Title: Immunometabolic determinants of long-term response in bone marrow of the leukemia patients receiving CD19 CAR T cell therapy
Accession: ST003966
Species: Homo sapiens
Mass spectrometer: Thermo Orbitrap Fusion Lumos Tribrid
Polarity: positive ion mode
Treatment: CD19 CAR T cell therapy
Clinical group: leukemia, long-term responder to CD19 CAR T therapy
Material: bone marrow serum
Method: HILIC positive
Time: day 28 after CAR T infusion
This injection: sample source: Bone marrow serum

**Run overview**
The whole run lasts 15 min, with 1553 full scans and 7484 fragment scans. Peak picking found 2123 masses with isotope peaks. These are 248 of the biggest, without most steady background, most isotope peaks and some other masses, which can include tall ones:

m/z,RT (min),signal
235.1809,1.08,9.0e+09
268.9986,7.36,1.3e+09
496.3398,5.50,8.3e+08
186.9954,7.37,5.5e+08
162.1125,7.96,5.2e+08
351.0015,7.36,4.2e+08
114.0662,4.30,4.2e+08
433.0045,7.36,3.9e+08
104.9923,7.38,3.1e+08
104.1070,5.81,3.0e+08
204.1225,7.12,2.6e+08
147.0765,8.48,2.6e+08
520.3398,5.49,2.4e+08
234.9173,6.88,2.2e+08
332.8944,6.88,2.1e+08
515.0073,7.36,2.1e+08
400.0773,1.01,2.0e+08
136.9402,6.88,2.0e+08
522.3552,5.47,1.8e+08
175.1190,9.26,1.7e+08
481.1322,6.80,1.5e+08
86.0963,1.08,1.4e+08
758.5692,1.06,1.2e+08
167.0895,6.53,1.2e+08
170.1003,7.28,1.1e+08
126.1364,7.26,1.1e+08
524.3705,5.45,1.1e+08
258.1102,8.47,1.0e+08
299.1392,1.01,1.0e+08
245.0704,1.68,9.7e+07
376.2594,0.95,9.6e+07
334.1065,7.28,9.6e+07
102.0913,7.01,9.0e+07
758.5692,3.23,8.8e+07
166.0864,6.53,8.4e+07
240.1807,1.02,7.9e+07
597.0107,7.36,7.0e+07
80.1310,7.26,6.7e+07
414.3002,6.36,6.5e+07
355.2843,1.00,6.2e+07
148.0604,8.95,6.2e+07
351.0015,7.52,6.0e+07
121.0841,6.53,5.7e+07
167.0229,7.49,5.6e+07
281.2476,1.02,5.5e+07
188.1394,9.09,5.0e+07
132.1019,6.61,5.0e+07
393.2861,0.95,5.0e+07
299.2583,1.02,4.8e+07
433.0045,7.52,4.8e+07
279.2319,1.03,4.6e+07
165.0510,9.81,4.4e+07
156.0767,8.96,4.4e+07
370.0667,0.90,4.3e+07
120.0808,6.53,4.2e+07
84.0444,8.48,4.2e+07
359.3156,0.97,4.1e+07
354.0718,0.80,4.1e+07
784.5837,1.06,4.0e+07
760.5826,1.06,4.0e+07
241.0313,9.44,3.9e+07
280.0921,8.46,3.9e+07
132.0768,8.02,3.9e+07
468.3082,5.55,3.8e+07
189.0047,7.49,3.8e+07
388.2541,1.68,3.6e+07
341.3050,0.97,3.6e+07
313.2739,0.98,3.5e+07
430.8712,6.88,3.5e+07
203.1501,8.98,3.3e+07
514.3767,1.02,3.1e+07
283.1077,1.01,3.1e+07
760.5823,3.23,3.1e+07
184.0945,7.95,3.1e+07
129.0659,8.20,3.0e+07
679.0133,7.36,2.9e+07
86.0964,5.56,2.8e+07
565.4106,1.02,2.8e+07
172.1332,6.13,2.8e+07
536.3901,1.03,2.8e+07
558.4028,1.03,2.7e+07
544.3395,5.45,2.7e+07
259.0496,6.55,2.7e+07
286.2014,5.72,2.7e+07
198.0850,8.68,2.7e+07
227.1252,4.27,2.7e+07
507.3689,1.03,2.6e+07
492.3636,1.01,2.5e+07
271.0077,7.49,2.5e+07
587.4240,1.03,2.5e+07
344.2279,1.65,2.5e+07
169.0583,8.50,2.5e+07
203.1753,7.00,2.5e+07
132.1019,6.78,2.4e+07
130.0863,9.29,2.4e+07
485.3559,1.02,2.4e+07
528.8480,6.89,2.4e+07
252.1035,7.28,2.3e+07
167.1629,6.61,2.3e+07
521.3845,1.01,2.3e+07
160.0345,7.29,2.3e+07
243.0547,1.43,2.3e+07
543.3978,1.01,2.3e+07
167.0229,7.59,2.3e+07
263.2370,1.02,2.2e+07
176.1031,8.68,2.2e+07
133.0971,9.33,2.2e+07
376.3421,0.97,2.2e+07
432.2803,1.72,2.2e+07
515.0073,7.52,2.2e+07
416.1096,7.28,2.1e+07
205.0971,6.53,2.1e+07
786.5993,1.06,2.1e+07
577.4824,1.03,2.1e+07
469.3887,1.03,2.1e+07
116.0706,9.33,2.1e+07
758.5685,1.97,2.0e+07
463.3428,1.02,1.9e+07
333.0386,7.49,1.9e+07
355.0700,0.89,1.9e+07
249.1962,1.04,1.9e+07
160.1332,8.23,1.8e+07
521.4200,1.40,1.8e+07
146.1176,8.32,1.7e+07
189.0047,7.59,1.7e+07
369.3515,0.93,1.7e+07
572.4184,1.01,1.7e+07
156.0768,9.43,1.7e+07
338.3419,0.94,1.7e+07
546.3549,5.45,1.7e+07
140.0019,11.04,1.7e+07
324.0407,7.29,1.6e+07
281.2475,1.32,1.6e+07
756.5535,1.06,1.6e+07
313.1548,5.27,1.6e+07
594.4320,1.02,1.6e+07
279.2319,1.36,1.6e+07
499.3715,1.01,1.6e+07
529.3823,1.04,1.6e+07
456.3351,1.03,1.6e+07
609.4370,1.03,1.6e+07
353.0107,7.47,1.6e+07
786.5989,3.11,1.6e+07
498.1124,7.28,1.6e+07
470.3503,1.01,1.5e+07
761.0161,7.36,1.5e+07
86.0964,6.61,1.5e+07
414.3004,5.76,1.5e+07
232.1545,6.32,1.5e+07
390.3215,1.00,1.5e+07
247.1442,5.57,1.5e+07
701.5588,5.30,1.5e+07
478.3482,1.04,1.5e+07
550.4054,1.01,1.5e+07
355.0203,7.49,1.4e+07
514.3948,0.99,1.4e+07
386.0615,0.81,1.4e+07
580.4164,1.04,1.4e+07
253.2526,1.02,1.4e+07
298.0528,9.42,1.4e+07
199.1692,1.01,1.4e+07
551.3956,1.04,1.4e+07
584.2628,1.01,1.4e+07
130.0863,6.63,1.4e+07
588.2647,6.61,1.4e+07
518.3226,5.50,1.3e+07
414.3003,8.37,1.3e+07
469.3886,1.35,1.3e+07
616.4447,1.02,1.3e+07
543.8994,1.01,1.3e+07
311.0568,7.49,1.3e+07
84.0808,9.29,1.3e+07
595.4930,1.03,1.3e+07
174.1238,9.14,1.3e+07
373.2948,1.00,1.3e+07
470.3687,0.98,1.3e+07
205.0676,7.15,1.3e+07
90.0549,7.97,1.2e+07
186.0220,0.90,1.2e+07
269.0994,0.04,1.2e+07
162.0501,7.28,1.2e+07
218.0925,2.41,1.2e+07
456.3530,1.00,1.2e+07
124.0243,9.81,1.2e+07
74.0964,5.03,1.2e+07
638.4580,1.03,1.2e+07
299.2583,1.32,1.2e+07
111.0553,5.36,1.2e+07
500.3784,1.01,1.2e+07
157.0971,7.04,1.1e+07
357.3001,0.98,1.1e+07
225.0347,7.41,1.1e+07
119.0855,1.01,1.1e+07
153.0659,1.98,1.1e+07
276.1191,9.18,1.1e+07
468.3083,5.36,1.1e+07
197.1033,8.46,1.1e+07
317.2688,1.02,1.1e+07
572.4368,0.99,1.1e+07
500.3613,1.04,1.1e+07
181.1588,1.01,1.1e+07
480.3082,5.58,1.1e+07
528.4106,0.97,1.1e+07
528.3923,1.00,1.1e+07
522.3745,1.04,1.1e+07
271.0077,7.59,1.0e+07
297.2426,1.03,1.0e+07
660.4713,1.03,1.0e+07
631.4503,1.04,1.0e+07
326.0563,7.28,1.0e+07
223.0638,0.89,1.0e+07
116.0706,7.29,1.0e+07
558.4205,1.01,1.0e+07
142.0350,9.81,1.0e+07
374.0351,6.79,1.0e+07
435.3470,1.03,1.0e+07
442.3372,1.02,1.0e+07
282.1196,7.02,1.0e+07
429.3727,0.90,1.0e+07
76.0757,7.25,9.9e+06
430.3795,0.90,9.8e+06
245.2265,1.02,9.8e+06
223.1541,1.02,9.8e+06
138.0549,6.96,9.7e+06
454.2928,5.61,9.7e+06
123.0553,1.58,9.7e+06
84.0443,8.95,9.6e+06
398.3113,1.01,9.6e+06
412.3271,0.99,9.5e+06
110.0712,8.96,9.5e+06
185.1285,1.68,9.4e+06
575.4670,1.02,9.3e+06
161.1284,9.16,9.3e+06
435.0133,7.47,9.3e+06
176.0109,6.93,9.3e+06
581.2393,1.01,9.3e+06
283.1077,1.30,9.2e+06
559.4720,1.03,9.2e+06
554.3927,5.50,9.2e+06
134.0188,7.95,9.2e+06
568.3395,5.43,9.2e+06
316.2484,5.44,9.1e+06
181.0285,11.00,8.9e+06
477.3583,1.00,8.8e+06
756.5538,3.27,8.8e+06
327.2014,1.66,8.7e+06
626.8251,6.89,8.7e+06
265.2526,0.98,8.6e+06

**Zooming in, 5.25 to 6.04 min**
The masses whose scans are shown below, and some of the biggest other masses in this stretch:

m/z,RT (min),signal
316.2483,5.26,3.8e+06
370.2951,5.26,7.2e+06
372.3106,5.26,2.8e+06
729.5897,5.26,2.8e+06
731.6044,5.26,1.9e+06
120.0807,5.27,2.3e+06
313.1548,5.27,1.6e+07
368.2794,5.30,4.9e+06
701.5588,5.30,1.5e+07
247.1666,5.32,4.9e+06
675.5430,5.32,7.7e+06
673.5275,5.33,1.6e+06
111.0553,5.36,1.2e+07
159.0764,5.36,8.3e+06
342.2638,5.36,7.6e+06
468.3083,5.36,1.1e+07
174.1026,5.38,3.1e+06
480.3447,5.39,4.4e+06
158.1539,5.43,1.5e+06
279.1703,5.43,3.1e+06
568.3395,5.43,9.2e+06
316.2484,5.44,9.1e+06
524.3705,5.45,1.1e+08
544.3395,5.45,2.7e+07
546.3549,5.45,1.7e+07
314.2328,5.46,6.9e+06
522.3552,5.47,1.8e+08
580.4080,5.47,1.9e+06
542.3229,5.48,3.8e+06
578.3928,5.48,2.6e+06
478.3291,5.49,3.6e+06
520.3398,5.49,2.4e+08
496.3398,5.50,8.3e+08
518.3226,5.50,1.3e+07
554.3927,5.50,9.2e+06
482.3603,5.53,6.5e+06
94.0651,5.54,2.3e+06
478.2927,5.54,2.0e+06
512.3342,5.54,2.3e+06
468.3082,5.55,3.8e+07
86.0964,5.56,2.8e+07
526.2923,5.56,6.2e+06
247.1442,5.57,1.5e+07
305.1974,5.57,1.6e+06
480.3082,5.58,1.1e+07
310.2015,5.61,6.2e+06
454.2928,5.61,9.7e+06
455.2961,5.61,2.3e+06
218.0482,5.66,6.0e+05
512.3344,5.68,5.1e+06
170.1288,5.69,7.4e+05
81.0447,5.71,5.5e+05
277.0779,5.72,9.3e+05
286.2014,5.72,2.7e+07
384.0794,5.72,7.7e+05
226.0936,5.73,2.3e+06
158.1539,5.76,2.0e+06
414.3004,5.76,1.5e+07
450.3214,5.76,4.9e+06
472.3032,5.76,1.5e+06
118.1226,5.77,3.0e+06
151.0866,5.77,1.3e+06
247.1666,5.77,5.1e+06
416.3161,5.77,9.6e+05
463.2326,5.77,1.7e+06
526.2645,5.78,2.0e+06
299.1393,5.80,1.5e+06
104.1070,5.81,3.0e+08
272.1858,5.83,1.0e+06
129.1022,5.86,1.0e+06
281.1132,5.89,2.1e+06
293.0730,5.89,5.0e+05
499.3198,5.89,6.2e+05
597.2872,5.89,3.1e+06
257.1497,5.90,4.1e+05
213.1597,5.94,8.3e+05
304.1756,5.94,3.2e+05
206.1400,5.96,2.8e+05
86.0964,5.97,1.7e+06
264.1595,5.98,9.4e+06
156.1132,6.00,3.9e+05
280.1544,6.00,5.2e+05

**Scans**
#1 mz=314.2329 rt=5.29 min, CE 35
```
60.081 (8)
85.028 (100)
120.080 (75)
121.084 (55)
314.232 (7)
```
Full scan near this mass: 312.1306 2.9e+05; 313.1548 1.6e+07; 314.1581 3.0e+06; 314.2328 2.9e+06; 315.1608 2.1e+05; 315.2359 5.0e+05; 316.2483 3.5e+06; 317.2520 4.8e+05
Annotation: Composition C17H32NO4+; not identified further. Class: Fatty Acyls.
Annotated peaks: 314.232 C17H32NO4+ precursor; 120.080 C8H10N+; 85.028 C4H5O2+; 60.081 C3H10N+

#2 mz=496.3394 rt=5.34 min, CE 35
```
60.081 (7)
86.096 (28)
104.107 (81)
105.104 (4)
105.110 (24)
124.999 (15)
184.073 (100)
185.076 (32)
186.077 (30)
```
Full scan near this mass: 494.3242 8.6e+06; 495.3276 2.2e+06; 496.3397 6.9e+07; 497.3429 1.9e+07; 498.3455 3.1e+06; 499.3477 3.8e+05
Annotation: [M+H]+ of LPC 16:0, C24H50NO7P (rule-based lipid annotation).
Annotated peaks: 184.073 C5H15NO4P+; 124.999 C2H6O4P+; 104.107 C5H14NO+; 86.096 C5H12N+; 60.081 C3H10N+

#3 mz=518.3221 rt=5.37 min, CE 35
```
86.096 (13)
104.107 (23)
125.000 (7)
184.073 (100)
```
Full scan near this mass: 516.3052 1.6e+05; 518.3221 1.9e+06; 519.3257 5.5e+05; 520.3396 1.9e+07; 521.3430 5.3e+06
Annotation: Elutes with scan 2, and the two masses fit one molecule, C24H50NO7P, as [M+H]+ there and [M+Na]+ here. That would make the ion C24H50NNaO7P+.
Annotated peaks: 104.107 C5H14NO+; 86.096 C5H12N+

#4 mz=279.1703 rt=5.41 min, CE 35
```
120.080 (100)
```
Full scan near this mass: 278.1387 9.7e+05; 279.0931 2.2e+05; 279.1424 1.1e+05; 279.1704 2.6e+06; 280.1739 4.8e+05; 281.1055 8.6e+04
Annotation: Tentatively H-Phe-Leu-OH, CC(C)CC(NC(=O)C(N)Cc1ccccc1)C(=O)O or a related isomer (C15H22N2O3, [M+H]+). Class: Carboxylic acids and derivatives.
Annotated peaks: 120.080 C8H10N+

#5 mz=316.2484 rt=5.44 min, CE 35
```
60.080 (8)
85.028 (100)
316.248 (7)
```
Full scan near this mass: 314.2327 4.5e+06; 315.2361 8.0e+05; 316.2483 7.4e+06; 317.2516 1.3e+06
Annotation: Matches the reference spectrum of CAR 10:0: C17H33NO4, ion [M+H]+. The spectrum gives chain length, not branching or attachment site. Compound class: acylcarnitine.
Annotated peaks: 316.248 C17H34NO4+ precursor; 85.028 C4H5O2+; 60.080 C3H10N+

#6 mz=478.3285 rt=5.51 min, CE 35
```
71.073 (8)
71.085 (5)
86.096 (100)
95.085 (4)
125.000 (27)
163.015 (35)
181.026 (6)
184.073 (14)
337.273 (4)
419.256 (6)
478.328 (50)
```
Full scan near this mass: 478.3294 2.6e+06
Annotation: [M+H-H2O]+ of LPC 16:0, C24H50NO7P.
Annotated peaks: 478.328 C24H49NO6P+ precursor; 419.256 C21H40O6P+ loss of C3H9N; 337.273 C21H37O3+; 184.073 C5H15NO4P+; 181.026 C5H10O5P+; 163.015 C5H8O4P+; 125.000 C2H6O4P+; 95.085 C7H11+; 86.096 C5H12N+; 71.085 C5H11+

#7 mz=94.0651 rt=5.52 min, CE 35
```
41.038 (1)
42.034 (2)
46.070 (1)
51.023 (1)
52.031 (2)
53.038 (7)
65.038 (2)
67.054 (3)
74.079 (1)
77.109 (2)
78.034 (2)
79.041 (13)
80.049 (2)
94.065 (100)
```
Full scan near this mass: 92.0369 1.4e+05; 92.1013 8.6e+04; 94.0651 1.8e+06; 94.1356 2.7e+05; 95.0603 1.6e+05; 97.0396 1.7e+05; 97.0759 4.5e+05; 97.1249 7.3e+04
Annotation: Composition C6H8N+; not identified further. Class: Pyridines and derivatives.
Annotated peaks: 94.065 C6H8N+ precursor; 80.049 C5H6N+ loss of CH2; 79.041 C5H5N+•; 78.034 C5H4N+ loss of CH4; 67.054 C5H7+ loss of HCN; 65.038 C5H5+ loss of CH3N; 53.038 C4H5+ loss of C2H3N; 51.023 C4H3+ loss of C2H5N; 42.034 C2H4N+ loss of C4H4; 41.038 C3H5+ loss of C3H3N

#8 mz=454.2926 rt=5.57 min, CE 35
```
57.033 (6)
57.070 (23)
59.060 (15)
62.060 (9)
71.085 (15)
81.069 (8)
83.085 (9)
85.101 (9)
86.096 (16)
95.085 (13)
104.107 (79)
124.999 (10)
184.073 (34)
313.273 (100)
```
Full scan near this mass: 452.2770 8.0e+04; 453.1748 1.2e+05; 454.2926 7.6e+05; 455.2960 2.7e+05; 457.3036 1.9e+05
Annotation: Composition C21H45NO7P+; not identified further. Class: Glycerophospholipids.
Annotated peaks: 313.273 C19H37O3+; 184.073 C5H15NO4P+; 124.999 C2H6O4P+; 104.107 C5H14NO+; 95.085 C7H11+; 86.096 C5H12N+; 85.101 C6H13+; 83.085 C6H11+; 81.069 C6H9+; 71.085 C5H11+; 62.060 C2H8NO+; 57.070 C4H9+; 57.033 C3H5O+

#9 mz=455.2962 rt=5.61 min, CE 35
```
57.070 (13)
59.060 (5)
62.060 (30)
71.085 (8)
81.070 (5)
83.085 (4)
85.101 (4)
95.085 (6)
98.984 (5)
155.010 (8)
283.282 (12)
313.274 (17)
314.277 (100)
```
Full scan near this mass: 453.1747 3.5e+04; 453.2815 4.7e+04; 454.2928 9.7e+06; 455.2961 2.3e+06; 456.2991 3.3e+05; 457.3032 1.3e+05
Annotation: Composition C21H45NO7P+; not identified further. What was isolated is the M+1 isotope of that ion.

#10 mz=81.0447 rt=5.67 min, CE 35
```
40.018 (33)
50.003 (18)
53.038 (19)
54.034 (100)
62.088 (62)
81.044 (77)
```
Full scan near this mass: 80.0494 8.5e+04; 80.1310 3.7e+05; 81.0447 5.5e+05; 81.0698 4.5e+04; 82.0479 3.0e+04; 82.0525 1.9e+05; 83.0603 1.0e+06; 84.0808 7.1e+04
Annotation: Composition C4H5N2+; not identified further. May be an in-source fragment.
Annotated peaks: 81.044 C4H5N2+ precursor; 54.034 C3H4N+ loss of HCN; 50.003 C3N+ loss of CH5N; 40.018 C2H2N+ loss of C2H3N

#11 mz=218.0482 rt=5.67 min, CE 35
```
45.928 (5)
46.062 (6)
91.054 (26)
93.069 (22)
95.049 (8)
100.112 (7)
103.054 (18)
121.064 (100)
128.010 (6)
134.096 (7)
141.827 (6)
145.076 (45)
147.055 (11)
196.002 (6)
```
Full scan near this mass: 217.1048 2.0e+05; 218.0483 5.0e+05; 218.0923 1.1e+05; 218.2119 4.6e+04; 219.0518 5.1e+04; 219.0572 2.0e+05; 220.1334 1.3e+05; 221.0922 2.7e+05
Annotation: Composition C8H12NO4S+; not identified further. Class: Organic sulfuric acids and derivatives.
Annotated peaks: 121.064 C8H9O+ loss of H3NO3S; 103.054 C8H7+; 95.049 C6H7O+; 93.069 C7H9+; 91.054 C7H7+

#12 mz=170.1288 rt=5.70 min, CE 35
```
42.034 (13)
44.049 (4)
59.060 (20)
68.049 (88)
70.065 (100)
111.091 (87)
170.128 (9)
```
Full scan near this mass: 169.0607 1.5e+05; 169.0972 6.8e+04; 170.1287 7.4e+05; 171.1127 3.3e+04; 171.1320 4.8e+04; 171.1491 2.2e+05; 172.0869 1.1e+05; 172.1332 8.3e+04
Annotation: Composition C8H16N3O+; not identified further.
Annotated peaks: 170.128 C8H16N3O+ precursor; 111.091 C6H11N2+ loss of C2H5NO; 70.065 C4H8N+; 68.049 C4H6N+; 59.060 C2H7N2+; 44.049 C2H6N+; 42.034 C2H4N+

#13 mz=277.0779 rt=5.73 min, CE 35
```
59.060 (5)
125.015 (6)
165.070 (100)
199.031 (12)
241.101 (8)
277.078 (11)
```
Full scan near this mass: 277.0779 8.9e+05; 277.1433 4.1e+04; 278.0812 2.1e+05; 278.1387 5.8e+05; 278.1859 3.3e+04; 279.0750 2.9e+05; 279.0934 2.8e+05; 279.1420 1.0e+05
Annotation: Composition C19H14Cl+; not identified further. Class: Triphenyl compounds.
Annotated peaks: 277.078 C19H14Cl+ precursor; 241.101 C19H13+ loss of HCl; 199.031 C13H8Cl+ loss of C6H6; 165.070 C13H9+; 125.015 C7H6Cl+

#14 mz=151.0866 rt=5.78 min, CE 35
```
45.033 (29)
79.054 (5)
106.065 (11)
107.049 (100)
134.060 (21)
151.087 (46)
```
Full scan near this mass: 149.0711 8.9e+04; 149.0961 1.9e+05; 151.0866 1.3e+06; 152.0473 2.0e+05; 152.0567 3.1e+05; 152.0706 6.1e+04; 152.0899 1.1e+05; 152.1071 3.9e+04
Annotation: Likely formula C8H10N2O ([M+H]+, ion C8H11N2O+).
Possible structures for C8H10N2O [M+H]+ (probability): 2-(2-hydroxyphenyl)ethanimidamide, N=C(N)Cc1ccccc1O: 0.08; 2-(4-hydroxyphenyl)ethanimidamide, N=C(N)Cc1ccc(O)cc1: 0.07; not listed: 0.85
Annotated peaks: 151.087 C8H11N2O+ precursor; 134.060 C8H8NO+ loss of NH3; 107.049 C7H7O+ loss of CH4N2; 106.065 C7H8N+ loss of CH3NO; 79.054 C6H7+ loss of C2H4N2O; 45.033 C2H5O+

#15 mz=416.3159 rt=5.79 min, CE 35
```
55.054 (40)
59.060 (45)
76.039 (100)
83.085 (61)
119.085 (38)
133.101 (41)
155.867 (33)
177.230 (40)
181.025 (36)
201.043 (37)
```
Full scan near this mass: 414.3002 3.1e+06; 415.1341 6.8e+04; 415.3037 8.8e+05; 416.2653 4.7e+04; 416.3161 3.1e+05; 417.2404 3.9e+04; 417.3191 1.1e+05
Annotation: Composition C26H42NO3+; not identified further.
Annotated peaks: 133.101 C10H13+; 119.085 C9H11+; 83.085 C6H11+; 76.039 C2H6NO2+; 55.054 C4H7+

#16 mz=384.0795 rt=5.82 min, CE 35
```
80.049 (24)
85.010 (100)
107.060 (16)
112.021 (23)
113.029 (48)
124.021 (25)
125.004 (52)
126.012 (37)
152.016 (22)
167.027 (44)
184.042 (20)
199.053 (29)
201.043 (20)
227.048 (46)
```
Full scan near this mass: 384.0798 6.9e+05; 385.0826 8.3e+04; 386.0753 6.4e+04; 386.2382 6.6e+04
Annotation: Likely formula C14H17N5O4S2 ([M+H]+, ion C14H18N5O4S2+).
Possible structures for C14H17N5O4S2 [M+H]+ (probability): COCC1=CSC2C(NC(=O)C(=NOC)c3csc(N)n3)C(=O)N2C1 (in silico): 0.11; not listed: 0.89
Annotated peaks: 227.048 C9H11N2O3S+; 199.053 C8H11N2O2S+; 184.042 C8H10NO2S+; 167.027 C7H7N2OS+; 152.016 C7H6NOS+; 126.012 C4H4N3S+; 125.004 C4H3N3S+•; 124.021 C6H6NS+; 112.021 C5H6NS+; 107.060 C6H7N2+; 85.010 C4H5S+; 80.049 C5H6N+

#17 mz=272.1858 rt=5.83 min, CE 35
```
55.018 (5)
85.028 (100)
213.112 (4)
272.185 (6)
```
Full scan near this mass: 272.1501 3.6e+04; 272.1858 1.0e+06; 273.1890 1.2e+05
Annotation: Lipid: CAR 7:1 (C14H25NO4, [M+H]+). Double-bond position and branching are not determined.
Annotated peaks: 272.185 C14H26NO4+ precursor; 213.112 C11H17O4+ loss of C3H9N; 85.028 C4H5O2+; 55.018 C3H3O+

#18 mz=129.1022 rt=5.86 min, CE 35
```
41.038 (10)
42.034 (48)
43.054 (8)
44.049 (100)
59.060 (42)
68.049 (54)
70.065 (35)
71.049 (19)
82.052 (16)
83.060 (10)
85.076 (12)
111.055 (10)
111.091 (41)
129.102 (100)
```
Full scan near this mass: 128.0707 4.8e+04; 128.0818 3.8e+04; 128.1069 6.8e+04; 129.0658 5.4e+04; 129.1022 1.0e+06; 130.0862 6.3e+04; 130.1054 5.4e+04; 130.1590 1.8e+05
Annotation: Likely formula C6H12N2O ([M+H]+, ion C6H13N2O+).
Possible structures for C6H12N2O [M+H]+ (probability): CC1=NC(C)CC(O)N1 (in silico): 0.10; N-ethenyl-2-hydroxy-N'-methylpropanimidamide, C=CNC(=NC)C(C)O: 0.04; not listed: 0.86
Annotated peaks: 129.102 C6H13N2O+ precursor; 111.091 C6H11N2+ loss of H2O; 85.076 C4H9N2+ loss of C2H4O; 83.060 C4H7N2+ loss of C2H6O; 71.049 C4H7O+ loss of C2H6N2; 70.065 C4H8N+ loss of C2H5NO; 68.049 C4H6N+ loss of C2H7NO; 59.060 C2H7N2+ loss of C4H6O; 44.049 C2H6N+ loss of C4H7NO; 43.054 C3H7+ loss of C3H6N2O; 42.034 C2H4N+ loss of C4H9NO; 41.038 C3H5+ loss of C3H8N2O

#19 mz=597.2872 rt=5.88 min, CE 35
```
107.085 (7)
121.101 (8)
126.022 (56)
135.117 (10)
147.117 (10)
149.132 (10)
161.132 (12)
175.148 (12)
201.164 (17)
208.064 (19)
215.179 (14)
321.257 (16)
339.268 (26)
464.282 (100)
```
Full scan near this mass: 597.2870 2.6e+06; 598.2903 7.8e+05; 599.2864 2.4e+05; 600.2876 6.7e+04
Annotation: Composition C26H49N2O9S2+; not identified further. Class: Steroids and steroid derivatives.
Annotated peaks: 339.268 C24H35O+; 321.257 C24H33+; 215.179 C16H23+; 208.064 C7H14NO4S+; 201.164 C15H21+; 175.148 C13H19+; 161.132 C12H17+; 149.132 C11H17+; 147.117 C11H15+; 135.117 C10H15+; 126.022 C2H8NO3S+; 121.101 C9H13+; 107.085 C8H11+

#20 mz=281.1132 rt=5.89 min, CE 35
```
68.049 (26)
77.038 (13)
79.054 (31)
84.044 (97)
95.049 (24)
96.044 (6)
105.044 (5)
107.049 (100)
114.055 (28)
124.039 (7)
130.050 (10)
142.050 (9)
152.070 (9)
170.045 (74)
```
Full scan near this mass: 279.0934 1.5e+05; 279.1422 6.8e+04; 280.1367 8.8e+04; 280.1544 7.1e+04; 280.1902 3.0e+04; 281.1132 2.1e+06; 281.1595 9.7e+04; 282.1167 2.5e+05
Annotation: Likely formula C13H16N2O5 ([M+H]+, ion C13H17N2O5+). Class: Carboxylic acids and derivatives.
Possible structures for C13H16N2O5 [M+H]+ (probability): 5-amino-5-oxo-2-[(2-phenoxyacetyl)amino]pentanoic acid, NC(=O)CCC(NC(=O)COc1ccccc1)C(=O)O (in silico): 0.22; not listed: 0.78
Annotated peaks: 170.045 C7H8NO4+; 152.070 C8H10NO2+; 142.050 C6H8NO3+; 130.050 C5H8NO3+; 124.039 C6H6NO2+; 114.055 C5H8NO2+; 107.049 C7H7O+; 105.044 C6H5N2+; 96.044 C5H6NO+; 95.049 C6H7O+; 84.044 C4H6NO+; 79.054 C6H7+; 77.038 C6H5+; 68.049 C4H6N+

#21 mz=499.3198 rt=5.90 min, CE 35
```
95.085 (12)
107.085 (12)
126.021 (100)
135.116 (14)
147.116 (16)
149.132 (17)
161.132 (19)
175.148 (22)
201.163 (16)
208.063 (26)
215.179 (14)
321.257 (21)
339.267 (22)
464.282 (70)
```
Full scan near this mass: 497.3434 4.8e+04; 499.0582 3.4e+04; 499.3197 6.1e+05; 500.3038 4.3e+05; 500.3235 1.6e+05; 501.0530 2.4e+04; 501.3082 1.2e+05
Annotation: Best ion formula, uncertain: C26H47N2O5S+. Class: Steroids and steroid derivatives.
Possible structures (probability): CC(CCC(=O)NCCS(=O)(=O)O)C1CCC2C3CC=C4CC(O)CCC4(C)C3CCC12C as [M+NH4]+: 0.09; CC(CCC(=O)NCCS(=O)(=O)O)C1CCC2C3C(O)CC4CC=CCC4(C)C3CCC12C as [M+NH4]+ (in silico): 0.03; CC(CCC(=O)NCCS(=O)(=O)O)C1CCC2C3C(O)CC4CC(N)CCC4(C)C3CCC12C as [M+H]+: 0.03; not listed: 0.85
Annotated peaks: 464.282 C26H42NO4S+ loss of H2O + NH3; 339.267 C24H35O+; 321.257 C24H33+; 215.179 C16H23+; 208.063 C7H14NO4S+; 201.163 C15H21+; 175.148 C13H19+; 161.132 C12H17+; 149.132 C11H17+; 147.116 C11H15+; 135.116 C10H15+; 126.021 C2H8NO3S+; 107.085 C8H11+; 95.085 C7H11+

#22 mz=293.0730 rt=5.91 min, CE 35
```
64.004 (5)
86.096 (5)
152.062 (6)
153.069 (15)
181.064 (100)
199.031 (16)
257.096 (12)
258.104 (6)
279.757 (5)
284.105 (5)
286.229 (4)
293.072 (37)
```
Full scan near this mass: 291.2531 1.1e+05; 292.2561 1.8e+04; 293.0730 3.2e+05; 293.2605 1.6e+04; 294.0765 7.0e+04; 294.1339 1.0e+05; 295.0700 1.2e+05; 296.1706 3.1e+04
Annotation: Composition C19H14ClO+; not identified further.
Possible structures (probability): Clc1cccc(C2c3ccccc3Oc3ccccc32)c1 as [M+H]+: 0.17; Clc1ccccc1C1c2ccccc2Oc2ccccc21 as [M+H]+ (in silico): 0.12; 9-(4-chlorophenyl)-9H-xanthene, Clc1ccc(C2c3ccccc3Oc3ccccc32)cc1 as [M+H]+: 0.05; 4-[(2-chlorophenyl)-hydroxy-phenylmethyl]phenol, Oc1ccc(C(O)(c2ccccc2)c2ccccc2Cl)cc1 as [M+H-H2O]+: 0.04; 6-(4-chlorophenyl)-6H-benzo[c]chromene, Clc1ccc(C2Oc3ccccc3-c3ccccc32)cc1 as [M+H]+: 0.04; not listed: 0.58
Annotated peaks: 293.072 C19H14ClO+ precursor; 257.096 C19H13O+ loss of HCl; 199.031 C13H8Cl+ loss of C6H6O; 181.064 C13H9O+; 153.069 C12H9+

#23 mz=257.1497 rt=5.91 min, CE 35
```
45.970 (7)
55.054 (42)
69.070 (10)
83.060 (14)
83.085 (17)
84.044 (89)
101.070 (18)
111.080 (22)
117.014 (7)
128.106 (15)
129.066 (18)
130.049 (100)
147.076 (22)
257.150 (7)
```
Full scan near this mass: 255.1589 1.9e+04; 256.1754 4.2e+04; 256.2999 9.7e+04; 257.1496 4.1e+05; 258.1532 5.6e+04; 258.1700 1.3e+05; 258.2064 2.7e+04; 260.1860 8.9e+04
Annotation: Likely formula C12H20N2O4 ([M+H]+, ion C12H21N2O4+). Class: Carboxylic acids and derivatives.
Possible structures for C12H20N2O4 [M+H]+ (probability): 5-amino-2-(hept-2-enoylamino)-5-oxopentanoic acid, CCCCC=CC(=O)NC(CCC(N)=O)C(=O)O (in silico): 0.06; N(2)-[(2E)-3-methylhex-2-enoyl]-glutamine, CCCC(C)=CC(=O)NC(CCC(N)=O)C(=O)O: 0.04; not listed: 0.90
Annotated peaks: 257.150 C12H21N2O4+ precursor; 147.076 C5H11N2O3+; 130.049 C5H8NO3+; 129.066 C5H9N2O2+; 128.106 C7H14NO+; 111.080 C7H11O+; 101.070 C4H9N2O+; 84.044 C4H6NO+; 83.085 C6H11+; 83.060 C4H7N2+; 69.070 C5H9+; 55.054 C4H7+

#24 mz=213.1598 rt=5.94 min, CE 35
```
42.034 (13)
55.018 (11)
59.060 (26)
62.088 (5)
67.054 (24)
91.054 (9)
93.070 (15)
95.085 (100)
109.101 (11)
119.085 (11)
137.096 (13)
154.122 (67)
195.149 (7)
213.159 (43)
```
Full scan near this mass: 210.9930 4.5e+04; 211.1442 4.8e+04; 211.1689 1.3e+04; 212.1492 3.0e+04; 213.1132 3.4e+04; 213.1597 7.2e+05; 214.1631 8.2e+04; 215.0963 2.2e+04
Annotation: Composition C11H21N2O2+; not identified further.
Annotated peaks: 213.159 C11H21N2O2+ precursor; 195.149 C11H19N2O+ loss of H2O; 154.122 C9H16NO+ loss of C2H5NO; 137.096 C9H13O+ loss of C2H8N2O; 119.085 C9H11+; 109.101 C8H13+; 95.085 C7H11+; 93.070 C7H9+; 91.054 C7H7+; 67.054 C5H7+; 59.060 C2H7N2+; 55.018 C3H3O+; 42.034 C2H4N+

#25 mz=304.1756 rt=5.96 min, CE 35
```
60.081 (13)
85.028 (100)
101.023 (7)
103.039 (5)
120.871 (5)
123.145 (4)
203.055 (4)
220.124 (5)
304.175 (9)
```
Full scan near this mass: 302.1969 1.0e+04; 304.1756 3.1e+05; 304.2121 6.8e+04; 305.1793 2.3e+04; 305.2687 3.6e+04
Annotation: Level 3: CAR 7:1;O2 | C14H25NO6 | [M+H]+. The places of the oxygens and of any double bond are not determined.
Annotated peaks: 304.175 C14H26NO6+ precursor; 203.055 C8H11O6+; 103.039 C4H7O3+; 101.023 C4H5O3+; 85.028 C4H5O2+; 60.081 C3H10N+

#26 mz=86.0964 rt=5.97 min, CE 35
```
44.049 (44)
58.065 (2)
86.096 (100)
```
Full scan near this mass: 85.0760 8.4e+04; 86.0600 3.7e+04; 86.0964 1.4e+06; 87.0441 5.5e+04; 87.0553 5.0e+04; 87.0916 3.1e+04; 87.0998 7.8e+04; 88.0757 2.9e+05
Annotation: Composition C5H12N+; not identified further.
Annotated peaks: 86.096 C5H12N+ precursor; 58.065 C3H8N+ loss of C2H4; 44.049 C2H6N+ loss of C3H6

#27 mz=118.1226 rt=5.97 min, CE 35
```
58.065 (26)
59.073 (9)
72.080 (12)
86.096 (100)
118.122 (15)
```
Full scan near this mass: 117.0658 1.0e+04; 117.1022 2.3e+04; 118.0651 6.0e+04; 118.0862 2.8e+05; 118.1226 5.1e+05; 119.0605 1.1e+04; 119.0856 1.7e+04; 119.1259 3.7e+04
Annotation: Composition C6H16NO+; not identified further.
Annotated peaks: 118.122 C6H16NO+ precursor; 86.096 C5H12N+ loss of CH4O; 72.080 C4H10N+ loss of C2H6O; 58.065 C3H8N+ loss of C3H8O

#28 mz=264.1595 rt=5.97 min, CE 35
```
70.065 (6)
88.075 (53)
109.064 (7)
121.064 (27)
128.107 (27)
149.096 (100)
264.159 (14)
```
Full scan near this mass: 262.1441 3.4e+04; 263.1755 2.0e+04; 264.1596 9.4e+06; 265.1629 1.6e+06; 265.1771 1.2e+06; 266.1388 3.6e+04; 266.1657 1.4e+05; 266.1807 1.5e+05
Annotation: Likely formula C15H21NO3 ([M+H]+, ion C15H22NO3+). Class: Organooxygen compounds.
Possible structures for C15H21NO3 [M+H]+ (probability): 1-(4-methoxyphenyl)-2-methyl-2-morpholin-4-ylpropan-1-one, COc1ccc(C(=O)C(C)(C)N2CCOCC2)cc1: 0.49; 1-(3-methoxyphenyl)-2-methyl-2-morpholin-4-ylpropan-1-one, COc1cccc(C(=O)C(C)(C)N2CCOCC2)c1: 0.26; not listed: 0.25
Annotated peaks: 264.159 C15H22NO3+ precursor; 149.096 C10H13O+; 128.107 C7H14NO+; 121.064 C8H9O+; 109.064 C7H9O+; 88.075 C4H10NO+; 70.065 C4H8N+

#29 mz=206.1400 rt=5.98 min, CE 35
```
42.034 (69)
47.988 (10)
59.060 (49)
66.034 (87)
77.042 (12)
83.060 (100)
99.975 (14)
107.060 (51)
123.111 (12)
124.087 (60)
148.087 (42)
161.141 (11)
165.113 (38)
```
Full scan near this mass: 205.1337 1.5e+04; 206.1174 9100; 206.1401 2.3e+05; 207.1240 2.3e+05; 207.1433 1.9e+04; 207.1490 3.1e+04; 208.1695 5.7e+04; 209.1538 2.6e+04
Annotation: Composition C10H16N5+; not identified further.
Annotated peaks: 165.113 C8H13N4+ loss of C2H3N; 148.087 C8H10N3+ loss of C2H6N2; 124.087 C6H10N3+ loss of C4H6N2; 107.060 C6H7N2+ loss of C4H9N3; 83.060 C4H7N2+; 66.034 C4H4N+; 59.060 C2H7N2+; 42.034 C2H4N+

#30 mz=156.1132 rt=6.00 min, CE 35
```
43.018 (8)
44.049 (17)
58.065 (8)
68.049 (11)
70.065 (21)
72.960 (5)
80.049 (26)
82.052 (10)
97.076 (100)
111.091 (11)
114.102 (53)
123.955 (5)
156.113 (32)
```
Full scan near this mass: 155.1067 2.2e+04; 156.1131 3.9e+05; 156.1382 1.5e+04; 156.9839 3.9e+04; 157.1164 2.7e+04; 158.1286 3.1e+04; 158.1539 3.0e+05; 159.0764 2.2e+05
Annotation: Composition C7H14N3O+; not identified further.
Annotated peaks: 156.113 C7H14N3O+ precursor; 114.102 C5H12N3+ loss of C2H2O; 111.091 C6H11N2+ loss of CH3NO; 97.076 C5H9N2+ loss of C2H5NO; 80.049 C5H6N+ loss of C2H8N2O; 70.065 C4H8N+ loss of C3H6N2O; 68.049 C4H6N+ loss of C3H8N2O; 58.065 C3H8N+ loss of C4H6N2O; 44.049 C2H6N+; 43.018 C2H3O+

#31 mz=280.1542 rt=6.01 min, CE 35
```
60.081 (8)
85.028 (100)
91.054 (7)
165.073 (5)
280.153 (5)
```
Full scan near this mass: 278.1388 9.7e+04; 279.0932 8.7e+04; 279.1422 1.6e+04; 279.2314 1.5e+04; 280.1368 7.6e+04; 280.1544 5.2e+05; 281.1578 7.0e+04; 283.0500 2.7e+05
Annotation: Composition C15H22NO4+; not identified further. Class: Fatty Acyls.
Annotated peaks: 280.153 C15H22NO4+ precursor; 91.054 C7H7+; 85.028 C4H5O2+; 60.081 C3H10N+

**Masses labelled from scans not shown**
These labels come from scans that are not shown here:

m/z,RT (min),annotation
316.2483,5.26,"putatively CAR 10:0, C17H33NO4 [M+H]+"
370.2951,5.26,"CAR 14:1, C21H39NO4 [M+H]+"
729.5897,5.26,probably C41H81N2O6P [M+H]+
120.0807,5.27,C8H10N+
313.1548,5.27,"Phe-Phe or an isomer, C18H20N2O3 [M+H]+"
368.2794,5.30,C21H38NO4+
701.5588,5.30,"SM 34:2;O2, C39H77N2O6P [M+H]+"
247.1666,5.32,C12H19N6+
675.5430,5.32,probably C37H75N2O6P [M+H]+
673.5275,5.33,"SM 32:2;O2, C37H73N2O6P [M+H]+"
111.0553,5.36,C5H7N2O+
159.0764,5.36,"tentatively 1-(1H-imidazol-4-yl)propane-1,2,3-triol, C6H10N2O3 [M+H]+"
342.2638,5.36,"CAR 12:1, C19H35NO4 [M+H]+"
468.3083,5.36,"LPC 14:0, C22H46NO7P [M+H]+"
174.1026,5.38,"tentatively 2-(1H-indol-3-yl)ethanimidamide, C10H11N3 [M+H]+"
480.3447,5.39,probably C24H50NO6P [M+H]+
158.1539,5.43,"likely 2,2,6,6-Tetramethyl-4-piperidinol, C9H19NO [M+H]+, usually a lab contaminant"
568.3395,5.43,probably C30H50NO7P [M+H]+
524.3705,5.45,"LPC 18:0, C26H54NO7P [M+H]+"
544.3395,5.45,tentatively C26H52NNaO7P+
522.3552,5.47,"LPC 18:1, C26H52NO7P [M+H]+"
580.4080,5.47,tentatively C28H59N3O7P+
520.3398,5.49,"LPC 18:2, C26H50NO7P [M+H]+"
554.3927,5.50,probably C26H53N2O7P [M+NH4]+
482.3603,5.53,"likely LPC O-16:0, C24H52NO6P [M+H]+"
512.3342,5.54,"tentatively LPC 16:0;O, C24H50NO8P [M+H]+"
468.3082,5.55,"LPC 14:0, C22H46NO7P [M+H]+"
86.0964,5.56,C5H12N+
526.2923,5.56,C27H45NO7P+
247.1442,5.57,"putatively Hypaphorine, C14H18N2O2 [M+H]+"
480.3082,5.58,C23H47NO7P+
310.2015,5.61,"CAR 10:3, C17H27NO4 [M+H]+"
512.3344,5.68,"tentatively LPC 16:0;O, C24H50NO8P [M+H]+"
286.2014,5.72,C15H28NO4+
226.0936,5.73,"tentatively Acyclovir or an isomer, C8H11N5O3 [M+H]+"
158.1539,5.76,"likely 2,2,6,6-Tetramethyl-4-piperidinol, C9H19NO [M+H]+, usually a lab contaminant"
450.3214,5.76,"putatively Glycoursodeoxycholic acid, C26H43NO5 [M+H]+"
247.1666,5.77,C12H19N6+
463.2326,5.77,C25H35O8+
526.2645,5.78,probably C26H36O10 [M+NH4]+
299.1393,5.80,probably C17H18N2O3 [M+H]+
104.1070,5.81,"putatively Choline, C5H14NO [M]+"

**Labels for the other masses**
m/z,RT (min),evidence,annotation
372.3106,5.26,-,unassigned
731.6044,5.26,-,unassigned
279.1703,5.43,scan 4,"tentatively H-Phe-Leu-OH or an isomer, C15H22N2O3 [M+H]+"
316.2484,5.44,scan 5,"putatively CAR 10:0, C17H33NO4 [M+H]+"
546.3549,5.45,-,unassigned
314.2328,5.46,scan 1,C17H32NO4+
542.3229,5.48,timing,probably [M+Na]+ of the molecule that gives 520.3398 (LPC 18:2)
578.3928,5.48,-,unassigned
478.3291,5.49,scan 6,"LPC 16:0, C24H50NO7P [M+H-H2O]+"
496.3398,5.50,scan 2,"LPC 16:0, C24H50NO7P [M+H]+"
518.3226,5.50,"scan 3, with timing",probably [M+Na]+ of the molecule that gives 496.3398 (LPC 16:0)
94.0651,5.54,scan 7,C6H8N+
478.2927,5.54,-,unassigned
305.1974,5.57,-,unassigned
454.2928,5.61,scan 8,C21H45NO7P+
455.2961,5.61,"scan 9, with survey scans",probably an isotope peak of 454.2928
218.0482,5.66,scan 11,C8H12NO4S+
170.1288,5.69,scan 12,C8H16N3O+
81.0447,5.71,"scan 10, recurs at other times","C4H5N2+ (perhaps background, or a peak's tail)"
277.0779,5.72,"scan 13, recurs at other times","C19H14Cl+ (perhaps background, or a peak's tail)"
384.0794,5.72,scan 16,probably C14H17N5O4S2 [M+H]+
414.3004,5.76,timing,probably [M+H-2H2O]+ of the molecule that gives 450.3214 (putatively Glycoursodeoxycholic acid)
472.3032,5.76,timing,probably [M+Na]+ of the molecule that gives 450.3214 (putatively Glycoursodeoxycholic acid)
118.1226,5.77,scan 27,C6H16NO+
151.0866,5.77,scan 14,probably C8H10N2O [M+H]+
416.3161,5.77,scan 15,C26H42NO3+
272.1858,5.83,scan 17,"CAR 7:1, C14H25NO4 [M+H]+"
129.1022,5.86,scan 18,probably C6H12N2O [M+H]+
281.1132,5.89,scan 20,probably C13H16N2O5 [M+H]+
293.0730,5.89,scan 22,C19H14ClO+
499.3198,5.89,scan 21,tentatively C26H47N2O5S+
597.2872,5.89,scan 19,C26H49N2O9S2+
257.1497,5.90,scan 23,probably C12H20N2O4 [M+H]+
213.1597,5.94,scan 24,C11H21N2O2+
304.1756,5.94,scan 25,"CAR 7:1;O2, C14H25NO6 [M+H]+"
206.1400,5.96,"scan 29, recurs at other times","C10H16N5+ (perhaps background, or a peak's tail)"
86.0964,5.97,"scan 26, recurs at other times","C5H12N+ (perhaps background, or a peak's tail)"
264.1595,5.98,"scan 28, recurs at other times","probably C15H21NO3 [M+H]+ (perhaps background, or a peak's tail)"
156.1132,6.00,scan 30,C7H14N3O+
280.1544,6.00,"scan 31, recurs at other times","C15H22NO4+ (perhaps background, or a peak's tail)"

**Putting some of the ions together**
- At 5.49 min, 2 masses probably come from one molecule, LPC 18:2 (C26H50NO7P): 520.3398 [M+H]+ and 542.3229 [M+Na]+.
- At 5.50 min, 2 masses probably come from one molecule, LPC 16:0 (C24H50NO7P): 496.3398 [M+H]+ and 518.3226 [M+Na]+.
- At 5.76 min, 3 masses probably come from one molecule, putatively Glycoursodeoxycholic acid (C26H43NO5): 450.3214 [M+H]+, 472.3032 [M+Na]+ and 414.3004 [M+H-2H2O]+.